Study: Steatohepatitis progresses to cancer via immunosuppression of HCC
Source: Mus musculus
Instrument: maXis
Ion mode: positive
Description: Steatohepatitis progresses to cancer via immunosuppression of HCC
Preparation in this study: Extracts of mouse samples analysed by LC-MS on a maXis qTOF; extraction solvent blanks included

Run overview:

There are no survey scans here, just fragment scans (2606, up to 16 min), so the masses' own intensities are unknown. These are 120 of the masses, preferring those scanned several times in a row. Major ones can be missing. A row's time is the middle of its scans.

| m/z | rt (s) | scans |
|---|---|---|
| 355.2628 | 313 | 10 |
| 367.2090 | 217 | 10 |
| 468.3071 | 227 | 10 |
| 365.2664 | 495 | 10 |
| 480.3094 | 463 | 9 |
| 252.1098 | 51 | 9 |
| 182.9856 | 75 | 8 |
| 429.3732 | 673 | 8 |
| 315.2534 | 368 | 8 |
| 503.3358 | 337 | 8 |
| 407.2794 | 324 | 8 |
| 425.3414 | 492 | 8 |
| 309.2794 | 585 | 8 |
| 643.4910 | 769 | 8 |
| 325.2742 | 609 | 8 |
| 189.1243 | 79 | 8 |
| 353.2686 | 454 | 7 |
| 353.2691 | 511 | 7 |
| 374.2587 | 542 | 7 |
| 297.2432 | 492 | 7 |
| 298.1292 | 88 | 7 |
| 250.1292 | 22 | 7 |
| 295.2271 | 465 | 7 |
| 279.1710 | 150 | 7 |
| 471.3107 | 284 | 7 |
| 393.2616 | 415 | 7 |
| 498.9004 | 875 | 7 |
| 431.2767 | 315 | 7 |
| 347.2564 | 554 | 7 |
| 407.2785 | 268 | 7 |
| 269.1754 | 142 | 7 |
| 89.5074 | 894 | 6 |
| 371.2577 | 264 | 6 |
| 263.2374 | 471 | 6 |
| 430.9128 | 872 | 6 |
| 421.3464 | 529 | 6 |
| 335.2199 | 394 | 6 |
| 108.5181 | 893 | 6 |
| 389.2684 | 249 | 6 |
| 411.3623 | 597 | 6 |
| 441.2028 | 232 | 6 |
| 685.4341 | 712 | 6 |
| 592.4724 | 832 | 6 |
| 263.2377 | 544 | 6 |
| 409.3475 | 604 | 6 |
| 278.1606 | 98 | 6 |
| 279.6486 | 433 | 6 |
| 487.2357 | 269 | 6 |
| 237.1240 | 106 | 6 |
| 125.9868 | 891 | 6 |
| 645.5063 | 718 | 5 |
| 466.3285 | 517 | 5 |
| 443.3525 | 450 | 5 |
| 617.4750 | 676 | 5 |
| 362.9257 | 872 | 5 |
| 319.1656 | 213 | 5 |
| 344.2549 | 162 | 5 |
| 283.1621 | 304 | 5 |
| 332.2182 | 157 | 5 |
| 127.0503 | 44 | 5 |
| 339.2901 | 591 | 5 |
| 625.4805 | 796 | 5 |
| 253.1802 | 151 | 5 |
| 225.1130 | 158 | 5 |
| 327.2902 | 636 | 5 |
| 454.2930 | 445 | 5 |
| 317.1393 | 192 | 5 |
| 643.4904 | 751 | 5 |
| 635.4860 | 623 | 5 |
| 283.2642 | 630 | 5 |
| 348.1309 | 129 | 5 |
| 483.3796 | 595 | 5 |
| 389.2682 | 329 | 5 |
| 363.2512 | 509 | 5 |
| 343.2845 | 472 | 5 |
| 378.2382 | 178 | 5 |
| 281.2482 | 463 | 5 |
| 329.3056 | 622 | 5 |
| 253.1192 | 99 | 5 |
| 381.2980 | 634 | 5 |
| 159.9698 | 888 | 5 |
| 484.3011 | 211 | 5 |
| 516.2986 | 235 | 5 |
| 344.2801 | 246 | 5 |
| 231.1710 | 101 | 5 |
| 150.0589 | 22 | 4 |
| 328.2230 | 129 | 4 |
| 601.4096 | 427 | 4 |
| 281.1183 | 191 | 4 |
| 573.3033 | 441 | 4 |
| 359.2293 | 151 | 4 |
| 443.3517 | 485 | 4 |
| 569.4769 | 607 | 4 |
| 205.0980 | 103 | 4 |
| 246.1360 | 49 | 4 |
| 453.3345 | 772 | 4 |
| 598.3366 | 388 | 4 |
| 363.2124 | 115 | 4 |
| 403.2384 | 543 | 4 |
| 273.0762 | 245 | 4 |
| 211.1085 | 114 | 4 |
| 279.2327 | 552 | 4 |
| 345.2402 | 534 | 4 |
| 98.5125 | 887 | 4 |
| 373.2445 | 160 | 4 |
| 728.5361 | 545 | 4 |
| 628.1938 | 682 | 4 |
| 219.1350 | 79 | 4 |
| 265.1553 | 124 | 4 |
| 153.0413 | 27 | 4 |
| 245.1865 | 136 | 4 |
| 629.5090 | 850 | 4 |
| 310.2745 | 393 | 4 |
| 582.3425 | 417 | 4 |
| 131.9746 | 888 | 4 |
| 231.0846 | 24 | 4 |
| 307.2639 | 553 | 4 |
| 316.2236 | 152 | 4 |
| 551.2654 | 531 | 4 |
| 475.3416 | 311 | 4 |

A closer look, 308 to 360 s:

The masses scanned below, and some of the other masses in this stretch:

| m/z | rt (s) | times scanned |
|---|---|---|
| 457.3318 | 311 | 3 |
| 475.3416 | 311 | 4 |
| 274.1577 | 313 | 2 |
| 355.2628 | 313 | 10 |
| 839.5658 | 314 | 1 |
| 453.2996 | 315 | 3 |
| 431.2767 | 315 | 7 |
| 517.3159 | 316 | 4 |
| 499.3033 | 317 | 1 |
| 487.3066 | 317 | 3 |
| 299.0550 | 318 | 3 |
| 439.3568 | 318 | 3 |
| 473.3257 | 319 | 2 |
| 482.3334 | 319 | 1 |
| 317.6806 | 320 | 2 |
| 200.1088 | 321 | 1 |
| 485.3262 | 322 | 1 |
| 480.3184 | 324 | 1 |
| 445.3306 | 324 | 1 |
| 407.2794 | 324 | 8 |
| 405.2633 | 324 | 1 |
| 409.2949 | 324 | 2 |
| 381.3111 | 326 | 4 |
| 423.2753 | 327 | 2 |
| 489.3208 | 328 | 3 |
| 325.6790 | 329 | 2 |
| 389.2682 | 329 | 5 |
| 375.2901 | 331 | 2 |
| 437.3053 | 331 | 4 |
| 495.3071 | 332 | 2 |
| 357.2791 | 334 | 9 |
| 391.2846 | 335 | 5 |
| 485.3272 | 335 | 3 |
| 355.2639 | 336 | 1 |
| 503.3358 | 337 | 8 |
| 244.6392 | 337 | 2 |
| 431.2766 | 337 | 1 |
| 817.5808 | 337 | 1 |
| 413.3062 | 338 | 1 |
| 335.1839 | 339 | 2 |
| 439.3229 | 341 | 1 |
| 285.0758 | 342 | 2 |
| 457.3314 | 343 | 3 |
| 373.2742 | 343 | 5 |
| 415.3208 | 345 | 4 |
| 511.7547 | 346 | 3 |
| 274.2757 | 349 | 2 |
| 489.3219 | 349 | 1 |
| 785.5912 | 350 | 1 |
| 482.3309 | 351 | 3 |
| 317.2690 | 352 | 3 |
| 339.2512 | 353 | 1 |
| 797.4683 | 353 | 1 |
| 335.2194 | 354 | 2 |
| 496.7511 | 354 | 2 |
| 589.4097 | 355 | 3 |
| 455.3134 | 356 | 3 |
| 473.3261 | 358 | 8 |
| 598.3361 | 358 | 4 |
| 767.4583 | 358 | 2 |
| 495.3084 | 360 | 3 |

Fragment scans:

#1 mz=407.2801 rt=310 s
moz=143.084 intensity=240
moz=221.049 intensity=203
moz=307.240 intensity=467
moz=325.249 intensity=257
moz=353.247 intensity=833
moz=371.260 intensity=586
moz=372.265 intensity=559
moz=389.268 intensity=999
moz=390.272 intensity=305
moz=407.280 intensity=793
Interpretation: Ion formula C24H39O5+; adduct and structure open. Class: Steroids and steroid derivatives.

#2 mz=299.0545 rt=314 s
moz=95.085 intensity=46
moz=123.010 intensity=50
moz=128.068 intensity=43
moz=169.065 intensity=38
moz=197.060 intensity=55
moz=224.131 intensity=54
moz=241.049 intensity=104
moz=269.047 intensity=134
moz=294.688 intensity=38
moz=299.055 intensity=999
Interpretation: Likely formula C16H10O6 ([M+H]+, ion C16H11O6+).

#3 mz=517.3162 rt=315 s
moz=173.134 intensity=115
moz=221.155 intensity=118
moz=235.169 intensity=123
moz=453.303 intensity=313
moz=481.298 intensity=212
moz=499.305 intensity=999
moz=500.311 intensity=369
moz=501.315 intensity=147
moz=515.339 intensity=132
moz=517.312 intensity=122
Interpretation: Likely formula C30H44O7 ([M+H]+, ion C30H45O7+).

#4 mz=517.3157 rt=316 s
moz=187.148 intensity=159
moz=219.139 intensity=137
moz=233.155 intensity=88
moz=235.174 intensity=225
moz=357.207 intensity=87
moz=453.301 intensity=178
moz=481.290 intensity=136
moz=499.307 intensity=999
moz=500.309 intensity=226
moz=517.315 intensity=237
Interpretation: Likely formula C30H44O7 ([M+H]+, ion C30H45O7+).

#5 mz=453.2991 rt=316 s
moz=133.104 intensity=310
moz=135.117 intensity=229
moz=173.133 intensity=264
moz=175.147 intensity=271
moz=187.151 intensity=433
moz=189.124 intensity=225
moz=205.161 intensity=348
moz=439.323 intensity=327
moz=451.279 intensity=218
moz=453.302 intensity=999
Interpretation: Ion formula probably C29H41O4+. This scan alone may not settle the call.

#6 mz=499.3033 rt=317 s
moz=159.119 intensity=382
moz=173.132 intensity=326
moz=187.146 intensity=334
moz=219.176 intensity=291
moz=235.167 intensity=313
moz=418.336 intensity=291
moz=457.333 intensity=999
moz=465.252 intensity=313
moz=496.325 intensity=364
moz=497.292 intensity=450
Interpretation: Ion formula probably C30H43O6+. This scan alone may not settle the call. Much of the strong signal is not assigned to this ion.

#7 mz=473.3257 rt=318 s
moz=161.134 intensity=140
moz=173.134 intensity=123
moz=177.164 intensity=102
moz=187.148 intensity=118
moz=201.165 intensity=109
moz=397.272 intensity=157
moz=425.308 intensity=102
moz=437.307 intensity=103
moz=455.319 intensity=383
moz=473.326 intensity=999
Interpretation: Assigned product ions: 455.319 C29H43O4+, 397.272 C26H37O3+. Ion formula C29H45O5+; adduct and structure open.

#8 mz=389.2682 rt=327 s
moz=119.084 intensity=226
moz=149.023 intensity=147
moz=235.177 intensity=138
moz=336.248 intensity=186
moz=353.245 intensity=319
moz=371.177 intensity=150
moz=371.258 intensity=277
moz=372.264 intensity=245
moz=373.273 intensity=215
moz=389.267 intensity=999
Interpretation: Assigned ions: 371.258 C24H35O3+, 353.245 C24H33O2+. Ion formula C24H37O4+; adduct and structure open.
Chance of each structure for C24H36O4 [M+H]+: 3,12-Diketocholanic acid, CC(CCC(=O)O)C1CCC2C3CCC4CC(=O)CCC4(C)C3CC(=O)C12C, p=0.10; something else, p=0.90

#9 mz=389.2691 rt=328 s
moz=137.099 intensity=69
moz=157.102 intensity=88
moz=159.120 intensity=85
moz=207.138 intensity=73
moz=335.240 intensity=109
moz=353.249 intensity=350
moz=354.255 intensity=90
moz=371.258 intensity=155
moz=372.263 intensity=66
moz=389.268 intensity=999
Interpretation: Assigned ions: 371.258 C24H35O3+, 353.249 C24H33O2+, 335.240 C24H31O+, 207.138 C13H19O2+, 157.102 C12H13+. Ion formula C24H37O4+; adduct and structure open. Class: Steroids and steroid derivatives.
Chance of each structure: 3,12-Diketocholanic acid, CC(CCC(=O)O)C1CCC2C3CCC4CC(=O)CCC4(C)C3CC(=O)C12C as [M+H]+, p=0.10; CC(CCC(=O)O)C1CCC2C3C(O)C(O)C4CC(O)CCC4(C)C3CC(O)C12C as [M+H-2H2O]+, p=0.03; something else, p=0.87

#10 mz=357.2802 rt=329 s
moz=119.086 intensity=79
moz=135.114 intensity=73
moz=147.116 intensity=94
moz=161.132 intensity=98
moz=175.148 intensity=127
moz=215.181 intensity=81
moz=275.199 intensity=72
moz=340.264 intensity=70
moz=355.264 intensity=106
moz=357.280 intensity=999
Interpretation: Assigned ions: 275.199 C18H27O2+, 215.181 C16H23+, 175.148 C13H19+, 161.132 C12H17+, 147.116 C11H15+, 119.086 C9H11+. Ion formula C24H37O2+; adduct and structure open.

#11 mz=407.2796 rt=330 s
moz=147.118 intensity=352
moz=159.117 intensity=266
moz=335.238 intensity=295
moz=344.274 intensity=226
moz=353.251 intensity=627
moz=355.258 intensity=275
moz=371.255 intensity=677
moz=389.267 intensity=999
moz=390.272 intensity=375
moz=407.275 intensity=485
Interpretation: Fragment formulas: 389.267 C24H37O4+, 371.255 C24H35O3+, 353.251 C24H33O2+. Likely formula C24H38O5 ([M+H]+, ion C24H39O5+).

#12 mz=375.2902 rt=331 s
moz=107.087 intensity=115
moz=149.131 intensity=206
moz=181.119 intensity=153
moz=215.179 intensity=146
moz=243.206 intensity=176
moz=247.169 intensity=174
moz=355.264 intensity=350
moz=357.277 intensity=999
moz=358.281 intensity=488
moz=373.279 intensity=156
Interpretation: Ion formula C24H39O3+; adduct and structure open. Class: Steroids and steroid derivatives.

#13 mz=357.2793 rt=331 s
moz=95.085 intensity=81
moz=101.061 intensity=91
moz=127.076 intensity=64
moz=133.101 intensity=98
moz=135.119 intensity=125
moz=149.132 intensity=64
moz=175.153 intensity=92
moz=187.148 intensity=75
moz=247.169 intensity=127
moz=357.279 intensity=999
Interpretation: Fragment formulas: 247.169 C16H23O2+, 187.148 C14H19+, 149.132 C11H17+, 133.101 C10H13+, 101.061 C5H9O2+, 95.085 C7H11+. Ion formula C24H37O2+; adduct and structure open.
Chance of each structure: chola-4,6-dien-24-oic acid, CC(CCC(=O)O)C1CCC2C3C=CC4=CCCCC4(C)C3CCC12C as [M+H]+, p=0.08; CC(CCC(=O)O)C1CCC2C3CCC4CC(O)CCC4(C)C3C(O)CC12C as [M+H-2H2O]+, p=0.05; CC(CCC(=O)O)C1CCC2C3C(O)CC4C=CCCC4(C)C3CCC12C as [M+H-H2O]+, p=0.03; something else, p=0.84

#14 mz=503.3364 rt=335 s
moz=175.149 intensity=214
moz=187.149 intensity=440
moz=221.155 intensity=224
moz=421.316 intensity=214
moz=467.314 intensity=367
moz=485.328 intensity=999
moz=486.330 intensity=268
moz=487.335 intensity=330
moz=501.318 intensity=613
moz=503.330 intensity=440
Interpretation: Fragment formulas: 485.328 C30H45O5+, 467.314 C30H43O4+, 221.155 C14H21O2+, 187.149 C14H19+. Ion formula C30H47O6+; adduct and structure open.

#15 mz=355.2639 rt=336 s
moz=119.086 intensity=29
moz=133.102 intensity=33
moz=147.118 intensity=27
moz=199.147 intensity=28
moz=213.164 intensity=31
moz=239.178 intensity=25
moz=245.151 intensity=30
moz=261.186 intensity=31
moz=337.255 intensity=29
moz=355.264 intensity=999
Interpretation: Assigned product ions: 337.255 C24H33O+, 261.186 C17H25O2+, 213.164 C16H21+, 133.102 C10H13+. Ion formula C24H35O2+; adduct and structure open. Class: Steroids and steroid derivatives. May be an in-source fragment.

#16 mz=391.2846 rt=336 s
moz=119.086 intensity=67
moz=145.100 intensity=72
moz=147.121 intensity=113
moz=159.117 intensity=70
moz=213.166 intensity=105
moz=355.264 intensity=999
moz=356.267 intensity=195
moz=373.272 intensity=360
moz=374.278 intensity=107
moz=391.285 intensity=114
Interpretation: Ion formula C24H39O4+; adduct and structure open. Class: Steroids and steroid derivatives.

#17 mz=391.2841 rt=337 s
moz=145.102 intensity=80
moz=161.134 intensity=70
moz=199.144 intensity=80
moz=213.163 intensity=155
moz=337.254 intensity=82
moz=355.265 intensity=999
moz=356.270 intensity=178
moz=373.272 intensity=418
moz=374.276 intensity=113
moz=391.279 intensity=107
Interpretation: Ion formula C24H39O4+; adduct and structure open. Class: Steroids and steroid derivatives.

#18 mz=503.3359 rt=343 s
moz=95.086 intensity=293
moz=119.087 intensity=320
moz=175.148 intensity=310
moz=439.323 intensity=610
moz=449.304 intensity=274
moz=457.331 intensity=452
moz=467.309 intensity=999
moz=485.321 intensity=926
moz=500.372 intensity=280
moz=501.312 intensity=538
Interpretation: Neutral losses: CH2O2 to 457.331, 3 H2O to 449.304, CH2O2 + H2O to 439.323. Ion formula C30H47O6+; adduct and structure open.

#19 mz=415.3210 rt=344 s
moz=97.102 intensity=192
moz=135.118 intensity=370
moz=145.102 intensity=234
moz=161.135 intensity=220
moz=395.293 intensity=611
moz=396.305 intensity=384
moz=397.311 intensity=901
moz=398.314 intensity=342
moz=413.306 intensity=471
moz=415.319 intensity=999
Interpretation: Neutral losses: H2O to 397.311. Ion formula C27H43O3+; adduct and structure open.

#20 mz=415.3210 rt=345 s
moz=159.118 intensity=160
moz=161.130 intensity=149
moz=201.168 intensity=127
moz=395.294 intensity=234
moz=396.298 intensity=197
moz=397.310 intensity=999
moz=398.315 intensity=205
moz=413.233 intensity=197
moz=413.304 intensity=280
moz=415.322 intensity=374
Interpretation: Neutral losses: H2O to 397.310. Assigned product ions: 397.310 C27H41O2+, 159.118 C12H15+. Ion formula C27H43O3+; adduct and structure open.

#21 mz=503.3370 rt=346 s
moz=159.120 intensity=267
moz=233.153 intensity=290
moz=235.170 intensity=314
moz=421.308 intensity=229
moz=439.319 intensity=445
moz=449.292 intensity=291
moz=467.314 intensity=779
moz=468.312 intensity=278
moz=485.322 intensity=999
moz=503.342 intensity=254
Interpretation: Neutral losses: 2 H2O to 467.314, CH2O2 + H2O to 439.319. Fragments: 467.314 C30H43O4+, 449.292 C26H41O6+, 439.319 C29H43O3+, 235.170 C15H23O2+. Ion formula C30H47O6+; adduct and structure open.

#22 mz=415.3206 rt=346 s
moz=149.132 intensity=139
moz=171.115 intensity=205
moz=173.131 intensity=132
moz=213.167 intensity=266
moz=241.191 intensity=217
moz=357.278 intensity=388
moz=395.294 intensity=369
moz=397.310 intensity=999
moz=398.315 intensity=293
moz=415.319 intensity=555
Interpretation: Neutral losses: H2O to 397.310. Assigned ions: 397.310 C27H41O2+, 357.278 C24H37O2+, 149.132 C11H17+. Ion formula C27H43O3+; adduct and structure open.

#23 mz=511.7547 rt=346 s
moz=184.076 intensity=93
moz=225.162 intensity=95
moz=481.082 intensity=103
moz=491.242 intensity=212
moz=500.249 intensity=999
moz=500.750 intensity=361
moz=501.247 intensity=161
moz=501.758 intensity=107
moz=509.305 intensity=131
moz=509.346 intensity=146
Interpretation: No confident match or formula.

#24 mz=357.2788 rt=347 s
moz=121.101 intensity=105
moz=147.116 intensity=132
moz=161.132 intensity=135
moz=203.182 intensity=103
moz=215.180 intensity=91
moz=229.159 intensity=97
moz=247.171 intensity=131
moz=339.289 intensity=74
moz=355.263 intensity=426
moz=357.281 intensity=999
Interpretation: Peaks explained: 247.171 C16H23O2+, 229.159 C16H21O+, 215.180 C16H23+, 161.132 C12H17+, 147.116 C11H15+, 121.101 C9H13+. Ion formula probably C24H37O2+. May be an in-source fragment.

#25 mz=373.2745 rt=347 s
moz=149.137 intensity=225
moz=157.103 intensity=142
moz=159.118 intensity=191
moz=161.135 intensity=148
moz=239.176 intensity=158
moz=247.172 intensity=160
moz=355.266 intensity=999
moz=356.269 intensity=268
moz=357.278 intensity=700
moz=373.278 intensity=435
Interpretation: Neutral losses: H2O to 355.266. Fragments: 355.266 C24H35O2+, 247.172 C16H23O2+, 159.118 C12H15+, 157.103 C12H13+. Ion formula C24H37O3+; adduct and structure open.

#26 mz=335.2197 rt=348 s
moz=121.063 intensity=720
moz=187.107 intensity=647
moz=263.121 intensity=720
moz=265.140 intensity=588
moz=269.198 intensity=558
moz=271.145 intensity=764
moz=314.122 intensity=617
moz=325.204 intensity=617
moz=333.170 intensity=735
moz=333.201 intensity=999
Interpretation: Ion formula probably C20H31O4+. This scan alone may not settle the call. Much of the strong signal is not assigned to this ion.

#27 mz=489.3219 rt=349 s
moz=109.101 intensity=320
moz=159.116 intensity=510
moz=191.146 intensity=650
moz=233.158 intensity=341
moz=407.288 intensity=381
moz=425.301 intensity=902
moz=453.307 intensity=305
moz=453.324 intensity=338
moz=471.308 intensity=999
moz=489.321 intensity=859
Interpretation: Ion formula probably C29H45O6+.

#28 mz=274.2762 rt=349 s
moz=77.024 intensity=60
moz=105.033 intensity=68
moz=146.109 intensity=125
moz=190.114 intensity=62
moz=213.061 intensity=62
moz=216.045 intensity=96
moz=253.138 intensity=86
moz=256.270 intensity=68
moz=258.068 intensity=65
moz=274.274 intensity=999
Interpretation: Ion formula probably C16H36NO2+. This scan alone may not settle the call.

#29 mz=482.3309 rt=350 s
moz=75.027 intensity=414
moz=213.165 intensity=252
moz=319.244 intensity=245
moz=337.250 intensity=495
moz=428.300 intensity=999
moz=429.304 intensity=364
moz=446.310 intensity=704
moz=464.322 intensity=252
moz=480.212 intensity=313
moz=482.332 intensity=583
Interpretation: Neutral losses: H2O to 464.322, 2 H2O to 446.310, 3 H2O to 428.300. [M+H]+ of C27H47NO4S; a weak lead is CSCCNC(=O)CCC(C)C1CCC2C3C(O)CC4CC(O)CCC4(C)C3CC(O)C12C or something close to it. Class: Steroids and steroid derivatives. This scan alone may not settle the call.
Chance of each structure for C27H47NO4S [M+H]+: CSCCNC(=O)CCC(C)C1CCC2C3C(O)CC4CC(O)CCC4(C)C3CC(O)C12C, p=0.37; CSCCNC(=O)CCC(C)C1CCC2C3C(O)C(O)C4CC(O)CCC4(C)C3CCC12C, p=0.11; something else, p=0.52

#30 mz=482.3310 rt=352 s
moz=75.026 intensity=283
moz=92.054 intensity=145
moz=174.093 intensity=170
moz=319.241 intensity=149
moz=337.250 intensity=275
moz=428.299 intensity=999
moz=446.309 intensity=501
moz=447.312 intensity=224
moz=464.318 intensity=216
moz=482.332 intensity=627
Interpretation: Neutral losses: H2O to 464.318, 2 H2O to 446.309, 3 H2O to 428.299. Fragment formulas: 446.309 C27H44NO2S+, 428.299 C27H42NOS+. [M+H]+ of C27H47NO4S; a weak lead is CSCCNC(=O)CCC(C)C1CCC2C3C(O)CC4CC(O)CCC4(C)C3CC(O)C12C or something close to it.
Chance of each structure for C27H47NO4S [M+H]+: CSCCNC(=O)CCC(C)C1CCC2C3C(O)CC4CC(O)CCC4(C)C3CC(O)C12C, p=0.41; CSCCNC(=O)CCC(C)C1CCC2C3C(O)C(O)C4CC(O)CCC4(C)C3CCC12C, p=0.12; something else, p=0.47

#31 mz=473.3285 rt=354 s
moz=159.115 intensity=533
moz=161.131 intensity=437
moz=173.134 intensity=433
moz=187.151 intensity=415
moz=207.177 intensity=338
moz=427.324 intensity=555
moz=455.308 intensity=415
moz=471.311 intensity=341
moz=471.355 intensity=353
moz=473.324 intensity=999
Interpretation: Neutral losses: CH2O2 to 427.324. Ion formula probably C29H45O5+.

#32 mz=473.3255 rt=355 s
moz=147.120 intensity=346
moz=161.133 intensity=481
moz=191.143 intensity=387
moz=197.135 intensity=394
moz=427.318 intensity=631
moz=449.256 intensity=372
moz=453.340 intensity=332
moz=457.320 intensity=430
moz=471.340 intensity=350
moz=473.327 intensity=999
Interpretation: Neutral losses: CH2O2 to 427.318. Ion formula probably C29H45O5+. Much of the strong signal is not assigned to this ion.

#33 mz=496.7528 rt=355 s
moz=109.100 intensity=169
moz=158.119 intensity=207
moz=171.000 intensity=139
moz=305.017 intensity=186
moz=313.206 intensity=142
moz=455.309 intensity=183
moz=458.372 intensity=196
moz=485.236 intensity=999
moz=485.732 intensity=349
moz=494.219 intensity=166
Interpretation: Fragments with one fitting formula: 158.119 C8H16NO2+.

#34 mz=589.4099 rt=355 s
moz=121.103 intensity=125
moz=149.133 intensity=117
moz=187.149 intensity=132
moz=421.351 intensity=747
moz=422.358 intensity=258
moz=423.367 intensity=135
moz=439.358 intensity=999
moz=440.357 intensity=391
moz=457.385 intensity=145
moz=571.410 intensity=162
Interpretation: Fragment formulas: 457.385 C34H49+, 439.358 C30H47O2+, 423.367 C30H47O+. Ion formula probably C35H57O7+.

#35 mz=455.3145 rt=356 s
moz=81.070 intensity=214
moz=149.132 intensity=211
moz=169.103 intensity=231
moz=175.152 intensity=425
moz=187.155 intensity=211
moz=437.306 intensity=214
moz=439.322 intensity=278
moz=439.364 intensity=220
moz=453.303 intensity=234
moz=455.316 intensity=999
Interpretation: Neutral losses: H2O to 437.306. Ion formula probably C29H43O4+. This scan alone may not settle the call.

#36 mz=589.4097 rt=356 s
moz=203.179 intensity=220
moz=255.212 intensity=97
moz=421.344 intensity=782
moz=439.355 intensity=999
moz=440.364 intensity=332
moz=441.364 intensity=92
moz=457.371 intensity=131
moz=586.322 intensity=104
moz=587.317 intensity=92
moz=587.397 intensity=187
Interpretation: Neutral losses: C5H8O4 to 457.371. Ion formula probably C35H57O7+.

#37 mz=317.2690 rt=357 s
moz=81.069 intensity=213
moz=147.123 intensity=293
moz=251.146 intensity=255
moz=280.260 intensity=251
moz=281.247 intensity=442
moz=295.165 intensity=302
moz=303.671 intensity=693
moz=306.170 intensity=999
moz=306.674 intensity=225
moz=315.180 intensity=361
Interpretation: Neutral losses: 2 H2O to 281.247. Ion formula probably C18H37O4+. Much of the strong signal is not assigned to this ion.

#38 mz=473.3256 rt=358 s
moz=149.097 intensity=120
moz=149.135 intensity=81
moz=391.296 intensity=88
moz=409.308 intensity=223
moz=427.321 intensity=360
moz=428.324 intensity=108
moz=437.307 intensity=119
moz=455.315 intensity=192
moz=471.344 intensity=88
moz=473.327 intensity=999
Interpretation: Neutral losses: H2O to 455.315, 2 H2O to 437.307, CH2O2 to 427.321, CH2O2 + H2O to 409.308. Fragments: 427.321 C28H43O3+, 409.308 C28H41O2+. Likely formula C29H44O5 ([M+H]+, ion C29H45O5+).

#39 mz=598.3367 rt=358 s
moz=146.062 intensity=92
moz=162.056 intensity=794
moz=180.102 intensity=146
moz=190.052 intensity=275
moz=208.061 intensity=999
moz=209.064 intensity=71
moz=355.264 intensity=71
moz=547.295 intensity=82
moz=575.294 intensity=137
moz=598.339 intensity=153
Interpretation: Candidate ion formulas, none certain: C27H53NO11P+ 0.21; C34H48NO8+ 0.16.

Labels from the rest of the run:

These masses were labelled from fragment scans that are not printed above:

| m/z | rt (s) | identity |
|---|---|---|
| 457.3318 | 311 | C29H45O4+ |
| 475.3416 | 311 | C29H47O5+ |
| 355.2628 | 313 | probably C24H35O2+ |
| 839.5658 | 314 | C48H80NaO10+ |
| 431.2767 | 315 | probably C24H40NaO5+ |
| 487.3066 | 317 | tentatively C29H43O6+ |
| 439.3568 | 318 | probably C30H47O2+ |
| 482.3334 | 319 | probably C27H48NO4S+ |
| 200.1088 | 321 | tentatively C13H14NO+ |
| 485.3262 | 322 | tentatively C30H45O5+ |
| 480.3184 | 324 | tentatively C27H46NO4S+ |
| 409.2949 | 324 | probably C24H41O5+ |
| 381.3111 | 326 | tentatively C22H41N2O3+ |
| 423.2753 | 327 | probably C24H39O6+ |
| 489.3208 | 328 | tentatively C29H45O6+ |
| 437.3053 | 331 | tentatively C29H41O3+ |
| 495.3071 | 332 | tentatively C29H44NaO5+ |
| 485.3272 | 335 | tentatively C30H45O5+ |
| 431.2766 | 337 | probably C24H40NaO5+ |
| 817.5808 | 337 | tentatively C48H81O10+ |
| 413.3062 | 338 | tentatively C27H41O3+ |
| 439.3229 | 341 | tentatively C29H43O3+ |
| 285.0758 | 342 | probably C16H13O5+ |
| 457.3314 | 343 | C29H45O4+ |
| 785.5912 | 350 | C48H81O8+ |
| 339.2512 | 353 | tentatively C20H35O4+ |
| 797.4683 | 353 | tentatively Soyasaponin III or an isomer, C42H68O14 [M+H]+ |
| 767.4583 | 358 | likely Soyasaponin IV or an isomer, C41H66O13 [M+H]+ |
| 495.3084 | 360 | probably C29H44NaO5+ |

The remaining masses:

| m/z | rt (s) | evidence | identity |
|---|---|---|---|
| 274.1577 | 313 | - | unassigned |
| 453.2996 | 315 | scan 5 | tentatively C29H41O4+ |
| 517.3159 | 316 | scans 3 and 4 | probably C30H44O7 [M+H]+ |
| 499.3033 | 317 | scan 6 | tentatively C30H43O6+ (the spectrum may be mixed) |
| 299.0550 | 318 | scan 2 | probably C16H10O6 [M+H]+ |
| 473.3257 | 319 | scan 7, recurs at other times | C29H45O5+ (perhaps background, or a peak's tail) |
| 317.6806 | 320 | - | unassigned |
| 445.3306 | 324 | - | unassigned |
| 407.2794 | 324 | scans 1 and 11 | probably C24H38O5 [M+H]+ |
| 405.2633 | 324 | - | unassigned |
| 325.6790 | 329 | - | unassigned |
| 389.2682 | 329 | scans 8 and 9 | C24H37O4+ |
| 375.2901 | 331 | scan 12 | C24H39O3+ |
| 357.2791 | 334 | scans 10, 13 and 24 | C24H37O2+ |
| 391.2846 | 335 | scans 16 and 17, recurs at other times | C24H39O4+ (perhaps background, or a peak's tail) |
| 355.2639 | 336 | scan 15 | C24H35O2+ |
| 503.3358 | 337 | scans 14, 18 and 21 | C30H47O6+ |
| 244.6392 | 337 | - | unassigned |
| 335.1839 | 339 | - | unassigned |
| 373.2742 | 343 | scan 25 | probably C24H37O3+ |
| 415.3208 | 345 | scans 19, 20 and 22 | probably C27H43O3+ |
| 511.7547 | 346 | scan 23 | unassigned |
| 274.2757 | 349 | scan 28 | tentatively C16H36NO2+ |
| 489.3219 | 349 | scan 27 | tentatively C29H45O6+ |
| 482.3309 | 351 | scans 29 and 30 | tentatively CSCCNC(=O)CCC(C)C1CCC2C3C(O)CC4CC(O)CCC4(C)C3CC(O)C12C or an isomer, C27H47NO4S [M+H]+ |
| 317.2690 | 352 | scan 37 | tentatively C18H37O4+ (the spectrum may be mixed) |
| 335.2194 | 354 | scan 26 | tentatively C20H31O4+ (the spectrum may be mixed) |
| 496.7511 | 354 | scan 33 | unassigned |
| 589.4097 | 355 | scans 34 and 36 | tentatively C35H57O7+ |
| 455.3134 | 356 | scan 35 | tentatively C29H43O4+ |
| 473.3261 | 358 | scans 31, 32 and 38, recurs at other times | probably C29H44O5 [M+H]+ (perhaps background, or a peak's tail) |
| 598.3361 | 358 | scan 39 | unassigned |